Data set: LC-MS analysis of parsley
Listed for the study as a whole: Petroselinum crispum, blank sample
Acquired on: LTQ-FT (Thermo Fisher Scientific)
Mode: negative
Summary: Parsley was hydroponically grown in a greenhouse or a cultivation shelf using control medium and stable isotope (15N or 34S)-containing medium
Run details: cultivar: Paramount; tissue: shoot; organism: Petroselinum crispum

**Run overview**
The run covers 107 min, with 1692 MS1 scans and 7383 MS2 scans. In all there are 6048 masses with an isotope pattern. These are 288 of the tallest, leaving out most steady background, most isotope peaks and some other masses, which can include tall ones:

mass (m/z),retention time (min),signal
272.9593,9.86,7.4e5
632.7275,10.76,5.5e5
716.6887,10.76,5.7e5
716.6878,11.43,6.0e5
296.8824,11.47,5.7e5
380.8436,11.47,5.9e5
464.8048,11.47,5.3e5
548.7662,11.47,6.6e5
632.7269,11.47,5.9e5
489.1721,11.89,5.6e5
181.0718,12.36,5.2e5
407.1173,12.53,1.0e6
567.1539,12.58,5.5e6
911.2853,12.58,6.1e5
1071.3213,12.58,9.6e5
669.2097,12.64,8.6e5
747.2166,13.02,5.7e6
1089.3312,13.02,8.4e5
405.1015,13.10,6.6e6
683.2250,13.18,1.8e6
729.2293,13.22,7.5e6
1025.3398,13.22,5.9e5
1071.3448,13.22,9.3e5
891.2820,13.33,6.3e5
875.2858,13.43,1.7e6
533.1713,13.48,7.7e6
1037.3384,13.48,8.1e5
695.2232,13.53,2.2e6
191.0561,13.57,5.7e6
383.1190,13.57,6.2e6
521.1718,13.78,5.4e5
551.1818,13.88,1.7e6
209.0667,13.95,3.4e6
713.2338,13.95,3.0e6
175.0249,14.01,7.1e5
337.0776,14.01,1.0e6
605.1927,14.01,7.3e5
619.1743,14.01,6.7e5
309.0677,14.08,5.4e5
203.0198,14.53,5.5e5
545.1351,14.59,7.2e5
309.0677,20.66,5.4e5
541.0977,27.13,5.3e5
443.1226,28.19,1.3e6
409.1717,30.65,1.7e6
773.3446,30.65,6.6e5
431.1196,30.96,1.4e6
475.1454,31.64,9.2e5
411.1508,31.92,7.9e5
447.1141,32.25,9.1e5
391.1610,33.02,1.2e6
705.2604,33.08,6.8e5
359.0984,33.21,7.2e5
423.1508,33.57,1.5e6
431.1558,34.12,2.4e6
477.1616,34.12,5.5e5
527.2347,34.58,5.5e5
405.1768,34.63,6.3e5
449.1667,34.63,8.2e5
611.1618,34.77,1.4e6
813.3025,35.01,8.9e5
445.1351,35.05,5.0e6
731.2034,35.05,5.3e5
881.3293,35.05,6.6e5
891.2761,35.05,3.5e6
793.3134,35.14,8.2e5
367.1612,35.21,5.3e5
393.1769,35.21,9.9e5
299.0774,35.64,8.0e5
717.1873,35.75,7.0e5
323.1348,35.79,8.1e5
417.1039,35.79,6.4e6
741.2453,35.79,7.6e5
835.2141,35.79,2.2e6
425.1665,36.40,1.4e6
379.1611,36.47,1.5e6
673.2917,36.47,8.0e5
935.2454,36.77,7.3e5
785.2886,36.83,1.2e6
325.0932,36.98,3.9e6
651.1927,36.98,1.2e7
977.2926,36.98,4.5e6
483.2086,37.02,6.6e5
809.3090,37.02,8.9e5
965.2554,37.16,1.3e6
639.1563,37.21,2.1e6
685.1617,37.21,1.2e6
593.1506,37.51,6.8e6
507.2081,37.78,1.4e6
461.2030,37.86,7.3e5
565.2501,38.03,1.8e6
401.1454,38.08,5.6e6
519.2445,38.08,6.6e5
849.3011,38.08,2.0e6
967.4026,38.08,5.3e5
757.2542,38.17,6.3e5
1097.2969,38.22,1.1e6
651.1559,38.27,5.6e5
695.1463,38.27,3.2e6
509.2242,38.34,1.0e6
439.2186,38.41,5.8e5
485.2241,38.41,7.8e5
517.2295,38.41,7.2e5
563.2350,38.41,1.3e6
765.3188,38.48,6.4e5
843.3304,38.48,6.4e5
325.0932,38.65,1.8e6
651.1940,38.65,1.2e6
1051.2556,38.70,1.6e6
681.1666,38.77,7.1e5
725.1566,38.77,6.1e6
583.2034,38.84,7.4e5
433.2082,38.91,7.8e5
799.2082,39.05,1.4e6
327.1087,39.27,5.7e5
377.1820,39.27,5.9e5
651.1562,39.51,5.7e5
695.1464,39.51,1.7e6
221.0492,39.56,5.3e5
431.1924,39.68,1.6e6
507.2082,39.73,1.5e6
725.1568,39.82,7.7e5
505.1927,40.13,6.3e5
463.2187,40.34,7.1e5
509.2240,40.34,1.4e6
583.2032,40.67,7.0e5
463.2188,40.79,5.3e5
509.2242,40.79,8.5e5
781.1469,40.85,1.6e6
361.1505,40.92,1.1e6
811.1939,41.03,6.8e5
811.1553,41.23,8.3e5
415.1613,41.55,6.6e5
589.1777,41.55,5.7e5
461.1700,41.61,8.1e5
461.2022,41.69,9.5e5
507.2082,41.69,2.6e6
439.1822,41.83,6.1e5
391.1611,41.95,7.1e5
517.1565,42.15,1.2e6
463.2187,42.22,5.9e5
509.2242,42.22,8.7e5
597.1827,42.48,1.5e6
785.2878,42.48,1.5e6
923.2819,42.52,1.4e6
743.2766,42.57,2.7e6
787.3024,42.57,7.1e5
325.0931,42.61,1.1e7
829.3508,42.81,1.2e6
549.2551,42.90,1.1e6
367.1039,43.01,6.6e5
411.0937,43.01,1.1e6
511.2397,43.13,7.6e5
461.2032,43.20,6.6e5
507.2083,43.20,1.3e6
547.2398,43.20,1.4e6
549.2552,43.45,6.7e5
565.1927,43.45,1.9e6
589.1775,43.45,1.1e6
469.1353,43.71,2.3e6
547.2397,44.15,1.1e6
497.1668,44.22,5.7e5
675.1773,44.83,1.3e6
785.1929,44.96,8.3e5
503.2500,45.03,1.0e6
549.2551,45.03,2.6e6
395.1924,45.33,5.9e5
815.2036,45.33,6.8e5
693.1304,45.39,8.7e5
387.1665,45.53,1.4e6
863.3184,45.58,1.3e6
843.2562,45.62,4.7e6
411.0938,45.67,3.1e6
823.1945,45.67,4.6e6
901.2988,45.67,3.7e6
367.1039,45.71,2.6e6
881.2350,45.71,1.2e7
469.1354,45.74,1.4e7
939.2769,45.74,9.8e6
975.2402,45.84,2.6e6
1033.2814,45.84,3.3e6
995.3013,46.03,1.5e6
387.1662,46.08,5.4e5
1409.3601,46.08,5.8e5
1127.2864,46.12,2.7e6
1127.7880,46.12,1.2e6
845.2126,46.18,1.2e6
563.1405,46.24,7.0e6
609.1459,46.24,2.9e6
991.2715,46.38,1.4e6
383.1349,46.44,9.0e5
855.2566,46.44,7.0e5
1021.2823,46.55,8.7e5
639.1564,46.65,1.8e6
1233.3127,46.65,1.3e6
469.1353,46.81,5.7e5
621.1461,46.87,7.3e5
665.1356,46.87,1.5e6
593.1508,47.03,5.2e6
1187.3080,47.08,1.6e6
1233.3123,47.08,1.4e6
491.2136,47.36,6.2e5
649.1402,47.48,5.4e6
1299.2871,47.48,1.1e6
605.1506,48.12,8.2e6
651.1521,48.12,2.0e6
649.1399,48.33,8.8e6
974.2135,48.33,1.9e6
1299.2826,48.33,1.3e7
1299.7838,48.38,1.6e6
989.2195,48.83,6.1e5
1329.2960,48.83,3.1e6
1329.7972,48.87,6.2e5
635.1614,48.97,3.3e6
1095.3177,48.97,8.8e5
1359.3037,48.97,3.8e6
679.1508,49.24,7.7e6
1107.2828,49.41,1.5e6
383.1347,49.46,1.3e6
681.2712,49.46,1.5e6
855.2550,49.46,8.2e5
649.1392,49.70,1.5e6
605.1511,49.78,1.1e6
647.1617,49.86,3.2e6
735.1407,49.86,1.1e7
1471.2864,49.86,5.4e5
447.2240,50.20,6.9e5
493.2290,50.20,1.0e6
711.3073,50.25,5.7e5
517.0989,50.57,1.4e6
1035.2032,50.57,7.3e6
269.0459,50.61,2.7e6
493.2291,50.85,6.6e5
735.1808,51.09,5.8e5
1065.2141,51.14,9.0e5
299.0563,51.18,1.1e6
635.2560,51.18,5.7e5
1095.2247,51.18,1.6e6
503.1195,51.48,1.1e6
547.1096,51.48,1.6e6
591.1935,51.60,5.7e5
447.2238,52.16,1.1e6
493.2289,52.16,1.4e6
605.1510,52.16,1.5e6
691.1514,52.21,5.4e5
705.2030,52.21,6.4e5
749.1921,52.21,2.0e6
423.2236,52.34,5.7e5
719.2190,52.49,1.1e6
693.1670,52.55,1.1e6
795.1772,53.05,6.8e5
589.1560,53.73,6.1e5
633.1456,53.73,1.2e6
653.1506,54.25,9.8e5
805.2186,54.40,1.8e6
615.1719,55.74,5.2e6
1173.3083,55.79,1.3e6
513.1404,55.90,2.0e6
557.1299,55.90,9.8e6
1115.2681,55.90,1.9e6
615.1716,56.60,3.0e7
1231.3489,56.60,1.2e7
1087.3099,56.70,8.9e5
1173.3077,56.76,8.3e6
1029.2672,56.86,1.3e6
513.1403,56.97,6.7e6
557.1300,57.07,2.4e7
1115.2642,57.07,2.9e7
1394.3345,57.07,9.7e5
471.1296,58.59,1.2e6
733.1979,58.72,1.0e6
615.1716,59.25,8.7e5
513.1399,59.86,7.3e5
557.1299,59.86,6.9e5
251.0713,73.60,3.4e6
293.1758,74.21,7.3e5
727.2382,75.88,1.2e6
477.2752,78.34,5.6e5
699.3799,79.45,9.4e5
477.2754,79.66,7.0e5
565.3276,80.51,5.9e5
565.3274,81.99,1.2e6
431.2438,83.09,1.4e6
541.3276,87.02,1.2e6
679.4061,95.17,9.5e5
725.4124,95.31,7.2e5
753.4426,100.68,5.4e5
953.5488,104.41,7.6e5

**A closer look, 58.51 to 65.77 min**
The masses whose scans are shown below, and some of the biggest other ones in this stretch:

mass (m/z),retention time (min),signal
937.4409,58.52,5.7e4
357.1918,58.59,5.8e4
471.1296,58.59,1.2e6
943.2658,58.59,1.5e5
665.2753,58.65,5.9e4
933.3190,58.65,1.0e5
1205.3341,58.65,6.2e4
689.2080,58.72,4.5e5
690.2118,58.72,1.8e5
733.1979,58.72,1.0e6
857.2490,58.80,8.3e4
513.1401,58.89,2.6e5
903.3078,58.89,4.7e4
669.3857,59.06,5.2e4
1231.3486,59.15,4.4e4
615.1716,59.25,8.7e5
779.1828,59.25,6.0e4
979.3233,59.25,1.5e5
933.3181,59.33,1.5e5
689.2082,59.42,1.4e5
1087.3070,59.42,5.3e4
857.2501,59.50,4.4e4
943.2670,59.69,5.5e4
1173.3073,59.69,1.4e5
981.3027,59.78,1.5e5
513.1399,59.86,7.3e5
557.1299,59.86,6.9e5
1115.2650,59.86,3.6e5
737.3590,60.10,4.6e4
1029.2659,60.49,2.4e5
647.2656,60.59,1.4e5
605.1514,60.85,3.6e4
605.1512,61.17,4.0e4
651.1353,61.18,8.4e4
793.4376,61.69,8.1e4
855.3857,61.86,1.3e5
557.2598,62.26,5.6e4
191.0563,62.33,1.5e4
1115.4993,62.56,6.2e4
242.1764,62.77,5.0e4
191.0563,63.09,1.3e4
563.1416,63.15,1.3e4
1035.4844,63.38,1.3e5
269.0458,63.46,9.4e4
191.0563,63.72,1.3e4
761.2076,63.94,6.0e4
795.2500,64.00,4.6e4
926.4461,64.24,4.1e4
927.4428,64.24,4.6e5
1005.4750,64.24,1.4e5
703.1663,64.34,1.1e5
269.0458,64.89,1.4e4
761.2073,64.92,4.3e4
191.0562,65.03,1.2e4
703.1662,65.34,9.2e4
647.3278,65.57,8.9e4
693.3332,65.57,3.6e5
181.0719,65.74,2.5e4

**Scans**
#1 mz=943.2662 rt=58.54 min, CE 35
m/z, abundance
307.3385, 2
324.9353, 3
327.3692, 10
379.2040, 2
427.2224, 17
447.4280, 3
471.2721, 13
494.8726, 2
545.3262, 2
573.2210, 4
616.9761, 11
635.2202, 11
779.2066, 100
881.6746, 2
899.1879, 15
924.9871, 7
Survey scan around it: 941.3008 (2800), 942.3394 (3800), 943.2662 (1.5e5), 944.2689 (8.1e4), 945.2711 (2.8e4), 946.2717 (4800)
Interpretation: Ion formula probably C48H47O20-. A better scan would help confirm this.
Assigned peaks: 779.2066 C35H39O20- (loss of C13H8)

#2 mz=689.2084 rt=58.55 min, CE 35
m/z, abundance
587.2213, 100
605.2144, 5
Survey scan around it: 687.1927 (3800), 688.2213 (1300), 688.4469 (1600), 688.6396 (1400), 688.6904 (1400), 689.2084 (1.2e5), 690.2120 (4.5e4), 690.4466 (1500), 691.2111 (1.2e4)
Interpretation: Ion formula probably C33H37O16-. A better scan would help confirm this. Some main peaks are unassigned, so the spectrum may be mixed.

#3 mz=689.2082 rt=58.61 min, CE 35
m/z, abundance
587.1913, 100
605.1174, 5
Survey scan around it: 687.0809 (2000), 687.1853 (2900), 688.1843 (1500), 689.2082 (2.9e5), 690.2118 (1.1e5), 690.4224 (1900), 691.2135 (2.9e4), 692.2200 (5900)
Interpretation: Ion formula probably C33H37O16-. A better scan would help confirm this. Some main peaks are unassigned, so the spectrum may be mixed.

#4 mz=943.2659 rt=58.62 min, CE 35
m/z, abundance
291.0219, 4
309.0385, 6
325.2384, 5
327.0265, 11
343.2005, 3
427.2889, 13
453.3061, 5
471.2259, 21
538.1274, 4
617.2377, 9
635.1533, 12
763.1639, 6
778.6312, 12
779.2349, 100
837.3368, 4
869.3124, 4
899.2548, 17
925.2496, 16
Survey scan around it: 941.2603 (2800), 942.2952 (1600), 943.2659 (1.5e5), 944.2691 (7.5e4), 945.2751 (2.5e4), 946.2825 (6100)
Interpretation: Ion formula probably C48H47O20-. A better scan would help confirm this.
Assigned peaks: 617.2377 C35H37O10-; 635.1533 C36H27O11-; 763.1639 C41H31O15- (loss of C7H16O5); 779.2349 C43H39O14- (loss of C5H8O6)

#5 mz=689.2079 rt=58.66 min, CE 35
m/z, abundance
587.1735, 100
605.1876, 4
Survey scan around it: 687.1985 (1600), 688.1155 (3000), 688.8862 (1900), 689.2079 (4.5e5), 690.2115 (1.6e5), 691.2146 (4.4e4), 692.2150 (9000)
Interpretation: Ion formula probably C33H37O16-. A better scan would help confirm this.

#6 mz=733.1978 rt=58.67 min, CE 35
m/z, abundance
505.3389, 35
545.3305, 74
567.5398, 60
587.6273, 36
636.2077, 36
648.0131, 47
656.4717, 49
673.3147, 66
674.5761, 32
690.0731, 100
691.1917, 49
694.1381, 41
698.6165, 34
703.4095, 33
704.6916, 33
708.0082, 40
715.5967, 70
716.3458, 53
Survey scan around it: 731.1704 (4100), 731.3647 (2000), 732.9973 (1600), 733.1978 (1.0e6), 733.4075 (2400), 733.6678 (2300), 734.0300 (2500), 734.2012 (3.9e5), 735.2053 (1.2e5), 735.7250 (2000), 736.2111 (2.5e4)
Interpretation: Ion formula probably C34H37O18-. Some main peaks are unassigned, so the spectrum may be mixed.

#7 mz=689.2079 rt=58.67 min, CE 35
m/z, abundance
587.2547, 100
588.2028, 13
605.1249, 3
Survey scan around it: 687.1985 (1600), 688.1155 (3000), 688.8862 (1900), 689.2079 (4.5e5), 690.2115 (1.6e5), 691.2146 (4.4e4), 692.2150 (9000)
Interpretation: Ion formula probably C33H37O16-. A better scan would help confirm this. Some main peaks are unassigned, so the spectrum may be mixed.

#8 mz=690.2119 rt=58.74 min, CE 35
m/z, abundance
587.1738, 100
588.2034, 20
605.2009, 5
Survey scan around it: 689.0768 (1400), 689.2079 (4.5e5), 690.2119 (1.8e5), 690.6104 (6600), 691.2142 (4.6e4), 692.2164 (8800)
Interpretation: Ion formula probably C33H37O16-. What was isolated is the M+1 isotope of that ion.

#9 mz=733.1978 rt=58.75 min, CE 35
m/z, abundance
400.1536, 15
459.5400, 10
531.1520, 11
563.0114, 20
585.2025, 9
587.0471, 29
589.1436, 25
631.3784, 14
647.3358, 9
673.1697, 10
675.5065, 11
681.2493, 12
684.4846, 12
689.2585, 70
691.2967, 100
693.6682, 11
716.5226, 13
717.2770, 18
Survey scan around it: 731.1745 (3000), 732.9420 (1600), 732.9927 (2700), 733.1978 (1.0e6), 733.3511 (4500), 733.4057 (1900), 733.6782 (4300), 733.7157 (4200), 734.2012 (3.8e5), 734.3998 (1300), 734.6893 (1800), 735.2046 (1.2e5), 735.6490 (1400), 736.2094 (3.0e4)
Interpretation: Ion formula probably C34H37O18-. Some main peaks are unassigned, so the spectrum may be mixed.

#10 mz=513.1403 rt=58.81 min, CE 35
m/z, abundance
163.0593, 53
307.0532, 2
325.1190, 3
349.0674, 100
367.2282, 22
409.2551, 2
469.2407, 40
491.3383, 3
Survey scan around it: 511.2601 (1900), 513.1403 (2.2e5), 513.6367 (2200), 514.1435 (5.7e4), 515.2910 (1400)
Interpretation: The ion is C26H25O11-. A better scan would help confirm this. Some main peaks are unassigned, so the spectrum may be mixed.

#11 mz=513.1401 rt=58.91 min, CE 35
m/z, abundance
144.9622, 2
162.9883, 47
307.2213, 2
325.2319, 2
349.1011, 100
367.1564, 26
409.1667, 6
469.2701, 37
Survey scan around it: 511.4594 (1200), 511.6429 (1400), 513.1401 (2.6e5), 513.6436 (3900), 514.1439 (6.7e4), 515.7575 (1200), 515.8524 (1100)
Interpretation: The ion is C26H25O11-. A better scan would help confirm this. Some main peaks are unassigned, so the spectrum may be mixed.

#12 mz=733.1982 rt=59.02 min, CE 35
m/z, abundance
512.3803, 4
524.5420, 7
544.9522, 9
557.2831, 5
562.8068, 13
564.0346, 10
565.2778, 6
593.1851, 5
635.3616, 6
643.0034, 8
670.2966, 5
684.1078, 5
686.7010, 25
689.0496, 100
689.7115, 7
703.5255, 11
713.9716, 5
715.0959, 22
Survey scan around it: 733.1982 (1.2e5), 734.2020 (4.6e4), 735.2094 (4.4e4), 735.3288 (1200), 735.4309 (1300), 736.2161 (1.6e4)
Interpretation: Ion formula probably C34H37O18-. Some main peaks are unassigned, so the spectrum may be mixed.

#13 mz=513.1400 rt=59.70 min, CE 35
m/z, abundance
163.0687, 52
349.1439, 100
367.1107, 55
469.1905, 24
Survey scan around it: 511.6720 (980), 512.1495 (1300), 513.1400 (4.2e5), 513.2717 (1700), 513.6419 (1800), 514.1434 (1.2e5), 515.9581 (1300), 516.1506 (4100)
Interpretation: Candidate ion formulas, none certain: C18H31N2O11P2-, score 0.14. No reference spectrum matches.

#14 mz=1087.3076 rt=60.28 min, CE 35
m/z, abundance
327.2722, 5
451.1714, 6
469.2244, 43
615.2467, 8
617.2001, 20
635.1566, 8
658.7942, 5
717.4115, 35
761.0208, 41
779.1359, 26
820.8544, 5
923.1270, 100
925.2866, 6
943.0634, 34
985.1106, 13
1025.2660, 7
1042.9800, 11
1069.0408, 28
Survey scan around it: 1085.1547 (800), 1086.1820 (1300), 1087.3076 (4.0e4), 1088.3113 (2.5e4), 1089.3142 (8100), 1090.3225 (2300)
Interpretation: Ion formula probably C54H55O24-. A better scan would help confirm this. Some main peaks are unassigned, so the spectrum may be mixed.

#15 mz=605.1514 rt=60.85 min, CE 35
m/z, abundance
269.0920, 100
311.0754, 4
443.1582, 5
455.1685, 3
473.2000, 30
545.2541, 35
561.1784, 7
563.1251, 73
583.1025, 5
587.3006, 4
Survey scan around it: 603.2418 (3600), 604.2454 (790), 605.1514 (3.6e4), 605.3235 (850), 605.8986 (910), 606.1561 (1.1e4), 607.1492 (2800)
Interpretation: The ion is C28H29O15-. A better scan would help confirm this. Some main peaks are unassigned, so the spectrum may be mixed.

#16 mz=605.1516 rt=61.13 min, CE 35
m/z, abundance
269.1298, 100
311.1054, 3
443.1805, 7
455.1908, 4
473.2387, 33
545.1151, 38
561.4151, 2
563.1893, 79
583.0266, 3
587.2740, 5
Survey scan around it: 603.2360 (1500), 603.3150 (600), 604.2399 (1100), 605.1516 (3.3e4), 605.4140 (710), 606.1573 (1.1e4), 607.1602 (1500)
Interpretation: The ion is C28H29O15-. A better scan would help confirm this. Some main peaks are unassigned, so the spectrum may be mixed.

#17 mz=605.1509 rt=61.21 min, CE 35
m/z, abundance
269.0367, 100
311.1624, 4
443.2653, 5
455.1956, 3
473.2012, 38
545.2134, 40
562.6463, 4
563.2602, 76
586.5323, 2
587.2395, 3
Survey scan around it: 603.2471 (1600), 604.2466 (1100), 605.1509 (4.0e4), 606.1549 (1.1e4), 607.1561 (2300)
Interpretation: The ion is C28H29O15-. A better scan would help confirm this. Some main peaks are unassigned, so the spectrum may be mixed.

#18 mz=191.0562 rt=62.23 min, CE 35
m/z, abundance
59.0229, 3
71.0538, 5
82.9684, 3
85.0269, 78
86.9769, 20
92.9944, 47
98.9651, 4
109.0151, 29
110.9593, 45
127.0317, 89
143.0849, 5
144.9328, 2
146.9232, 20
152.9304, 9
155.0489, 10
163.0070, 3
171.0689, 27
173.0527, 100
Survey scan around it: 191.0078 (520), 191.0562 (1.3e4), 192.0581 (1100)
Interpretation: Ion formula probably C7H11O6-. Some main peaks are unassigned, so the spectrum may be mixed.

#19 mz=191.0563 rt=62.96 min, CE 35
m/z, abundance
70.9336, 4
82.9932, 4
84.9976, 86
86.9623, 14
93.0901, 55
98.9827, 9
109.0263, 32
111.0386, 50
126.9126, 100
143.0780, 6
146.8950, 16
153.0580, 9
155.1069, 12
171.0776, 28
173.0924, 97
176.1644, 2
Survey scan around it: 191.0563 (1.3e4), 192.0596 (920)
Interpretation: Ion formula probably C7H11O6-. Some main peaks are unassigned, so the spectrum may be mixed.

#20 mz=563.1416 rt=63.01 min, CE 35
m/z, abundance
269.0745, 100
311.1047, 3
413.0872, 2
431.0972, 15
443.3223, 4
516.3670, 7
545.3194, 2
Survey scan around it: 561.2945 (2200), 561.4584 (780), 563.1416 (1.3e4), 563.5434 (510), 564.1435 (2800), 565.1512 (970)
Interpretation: Ion formula probably C26H27O14-. A better scan would help confirm this. Some main peaks are unassigned, so the spectrum may be mixed.

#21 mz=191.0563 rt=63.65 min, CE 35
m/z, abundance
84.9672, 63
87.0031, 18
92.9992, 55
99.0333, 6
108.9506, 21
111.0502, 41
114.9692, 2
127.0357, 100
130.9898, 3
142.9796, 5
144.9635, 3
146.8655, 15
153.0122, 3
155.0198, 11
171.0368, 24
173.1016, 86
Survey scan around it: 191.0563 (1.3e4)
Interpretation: Ion formula probably C7H11O6-. Some main peaks are unassigned, so the spectrum may be mixed.

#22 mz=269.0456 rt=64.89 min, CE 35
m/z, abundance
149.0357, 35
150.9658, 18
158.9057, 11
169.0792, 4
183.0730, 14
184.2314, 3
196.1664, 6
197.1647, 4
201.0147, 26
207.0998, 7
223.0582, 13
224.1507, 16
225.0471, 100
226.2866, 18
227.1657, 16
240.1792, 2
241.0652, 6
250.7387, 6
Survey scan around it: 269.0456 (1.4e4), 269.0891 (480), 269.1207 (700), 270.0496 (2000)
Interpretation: The ion is C15H9O5-. A better scan would help confirm this. Some main peaks are unassigned, so the spectrum may be mixed.

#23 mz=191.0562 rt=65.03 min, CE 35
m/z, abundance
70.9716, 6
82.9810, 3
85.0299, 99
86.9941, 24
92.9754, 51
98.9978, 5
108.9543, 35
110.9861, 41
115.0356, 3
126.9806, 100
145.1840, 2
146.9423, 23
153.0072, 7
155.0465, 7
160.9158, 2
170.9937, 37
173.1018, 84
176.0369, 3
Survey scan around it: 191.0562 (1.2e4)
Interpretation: Ion formula probably C7H11O6-. Some main peaks are unassigned, so the spectrum may be mixed.

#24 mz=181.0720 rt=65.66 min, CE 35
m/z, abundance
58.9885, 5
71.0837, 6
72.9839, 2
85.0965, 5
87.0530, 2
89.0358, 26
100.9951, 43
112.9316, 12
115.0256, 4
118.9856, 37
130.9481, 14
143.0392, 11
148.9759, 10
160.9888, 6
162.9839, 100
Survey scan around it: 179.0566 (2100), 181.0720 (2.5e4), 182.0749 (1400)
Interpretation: Ion formula probably C6H13O6-. A better scan would help confirm this. Some main peaks are unassigned, so the spectrum may be mixed.

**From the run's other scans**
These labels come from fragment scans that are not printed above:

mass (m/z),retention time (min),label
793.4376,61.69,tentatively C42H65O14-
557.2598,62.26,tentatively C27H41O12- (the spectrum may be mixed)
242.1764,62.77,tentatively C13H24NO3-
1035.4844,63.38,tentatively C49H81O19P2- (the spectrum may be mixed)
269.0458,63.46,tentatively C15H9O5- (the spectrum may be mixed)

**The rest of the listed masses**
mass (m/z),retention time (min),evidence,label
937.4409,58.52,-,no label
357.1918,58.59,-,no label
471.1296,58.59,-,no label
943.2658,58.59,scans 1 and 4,tentatively C48H47O20-
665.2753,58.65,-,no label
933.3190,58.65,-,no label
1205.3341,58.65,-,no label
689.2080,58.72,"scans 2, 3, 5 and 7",tentatively C33H37O16- (the spectrum may be mixed)
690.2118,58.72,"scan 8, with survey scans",probably an isotope peak of 689.2080
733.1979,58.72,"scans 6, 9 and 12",tentatively C34H37O18- (the spectrum may be mixed)
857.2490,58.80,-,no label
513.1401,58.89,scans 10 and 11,probably C26H25O11- (the spectrum may be mixed)
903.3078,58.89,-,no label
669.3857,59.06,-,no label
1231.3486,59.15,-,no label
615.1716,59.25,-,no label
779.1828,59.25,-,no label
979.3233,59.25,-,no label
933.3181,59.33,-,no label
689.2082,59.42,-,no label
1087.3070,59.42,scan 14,tentatively C54H55O24- (the spectrum may be mixed)
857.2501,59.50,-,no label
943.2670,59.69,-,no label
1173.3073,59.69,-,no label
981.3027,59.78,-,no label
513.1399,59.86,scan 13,no label
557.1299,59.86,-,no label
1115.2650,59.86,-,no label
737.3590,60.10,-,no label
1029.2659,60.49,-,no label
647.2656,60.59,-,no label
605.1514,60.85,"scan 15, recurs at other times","probably C28H29O15- (the spectrum may be mixed) (perhaps background, or a peak's tail)"
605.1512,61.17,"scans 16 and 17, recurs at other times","probably C28H29O15- (the spectrum may be mixed) (perhaps background, or a peak's tail)"
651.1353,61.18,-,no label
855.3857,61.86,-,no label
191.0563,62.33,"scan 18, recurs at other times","tentatively C7H11O6- (the spectrum may be mixed) (perhaps background, or a peak's tail)"
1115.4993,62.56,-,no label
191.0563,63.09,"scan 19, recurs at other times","tentatively C7H11O6- (the spectrum may be mixed) (perhaps background, or a peak's tail)"
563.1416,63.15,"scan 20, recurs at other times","tentatively C26H27O14- (the spectrum may be mixed) (perhaps background, or a peak's tail)"
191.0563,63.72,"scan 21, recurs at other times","tentatively C7H11O6- (the spectrum may be mixed) (perhaps background, or a peak's tail)"
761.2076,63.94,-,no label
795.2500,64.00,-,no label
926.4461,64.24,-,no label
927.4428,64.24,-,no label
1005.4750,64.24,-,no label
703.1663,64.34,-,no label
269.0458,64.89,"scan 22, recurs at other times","probably C15H9O5- (the spectrum may be mixed) (perhaps background, or a peak's tail)"
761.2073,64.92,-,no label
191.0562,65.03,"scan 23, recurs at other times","tentatively C7H11O6- (the spectrum may be mixed) (perhaps background, or a peak's tail)"
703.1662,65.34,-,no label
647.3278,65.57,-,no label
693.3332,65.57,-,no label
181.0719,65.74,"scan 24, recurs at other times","tentatively C6H13O6- (the spectrum may be mixed) (perhaps background, or a peak's tail)"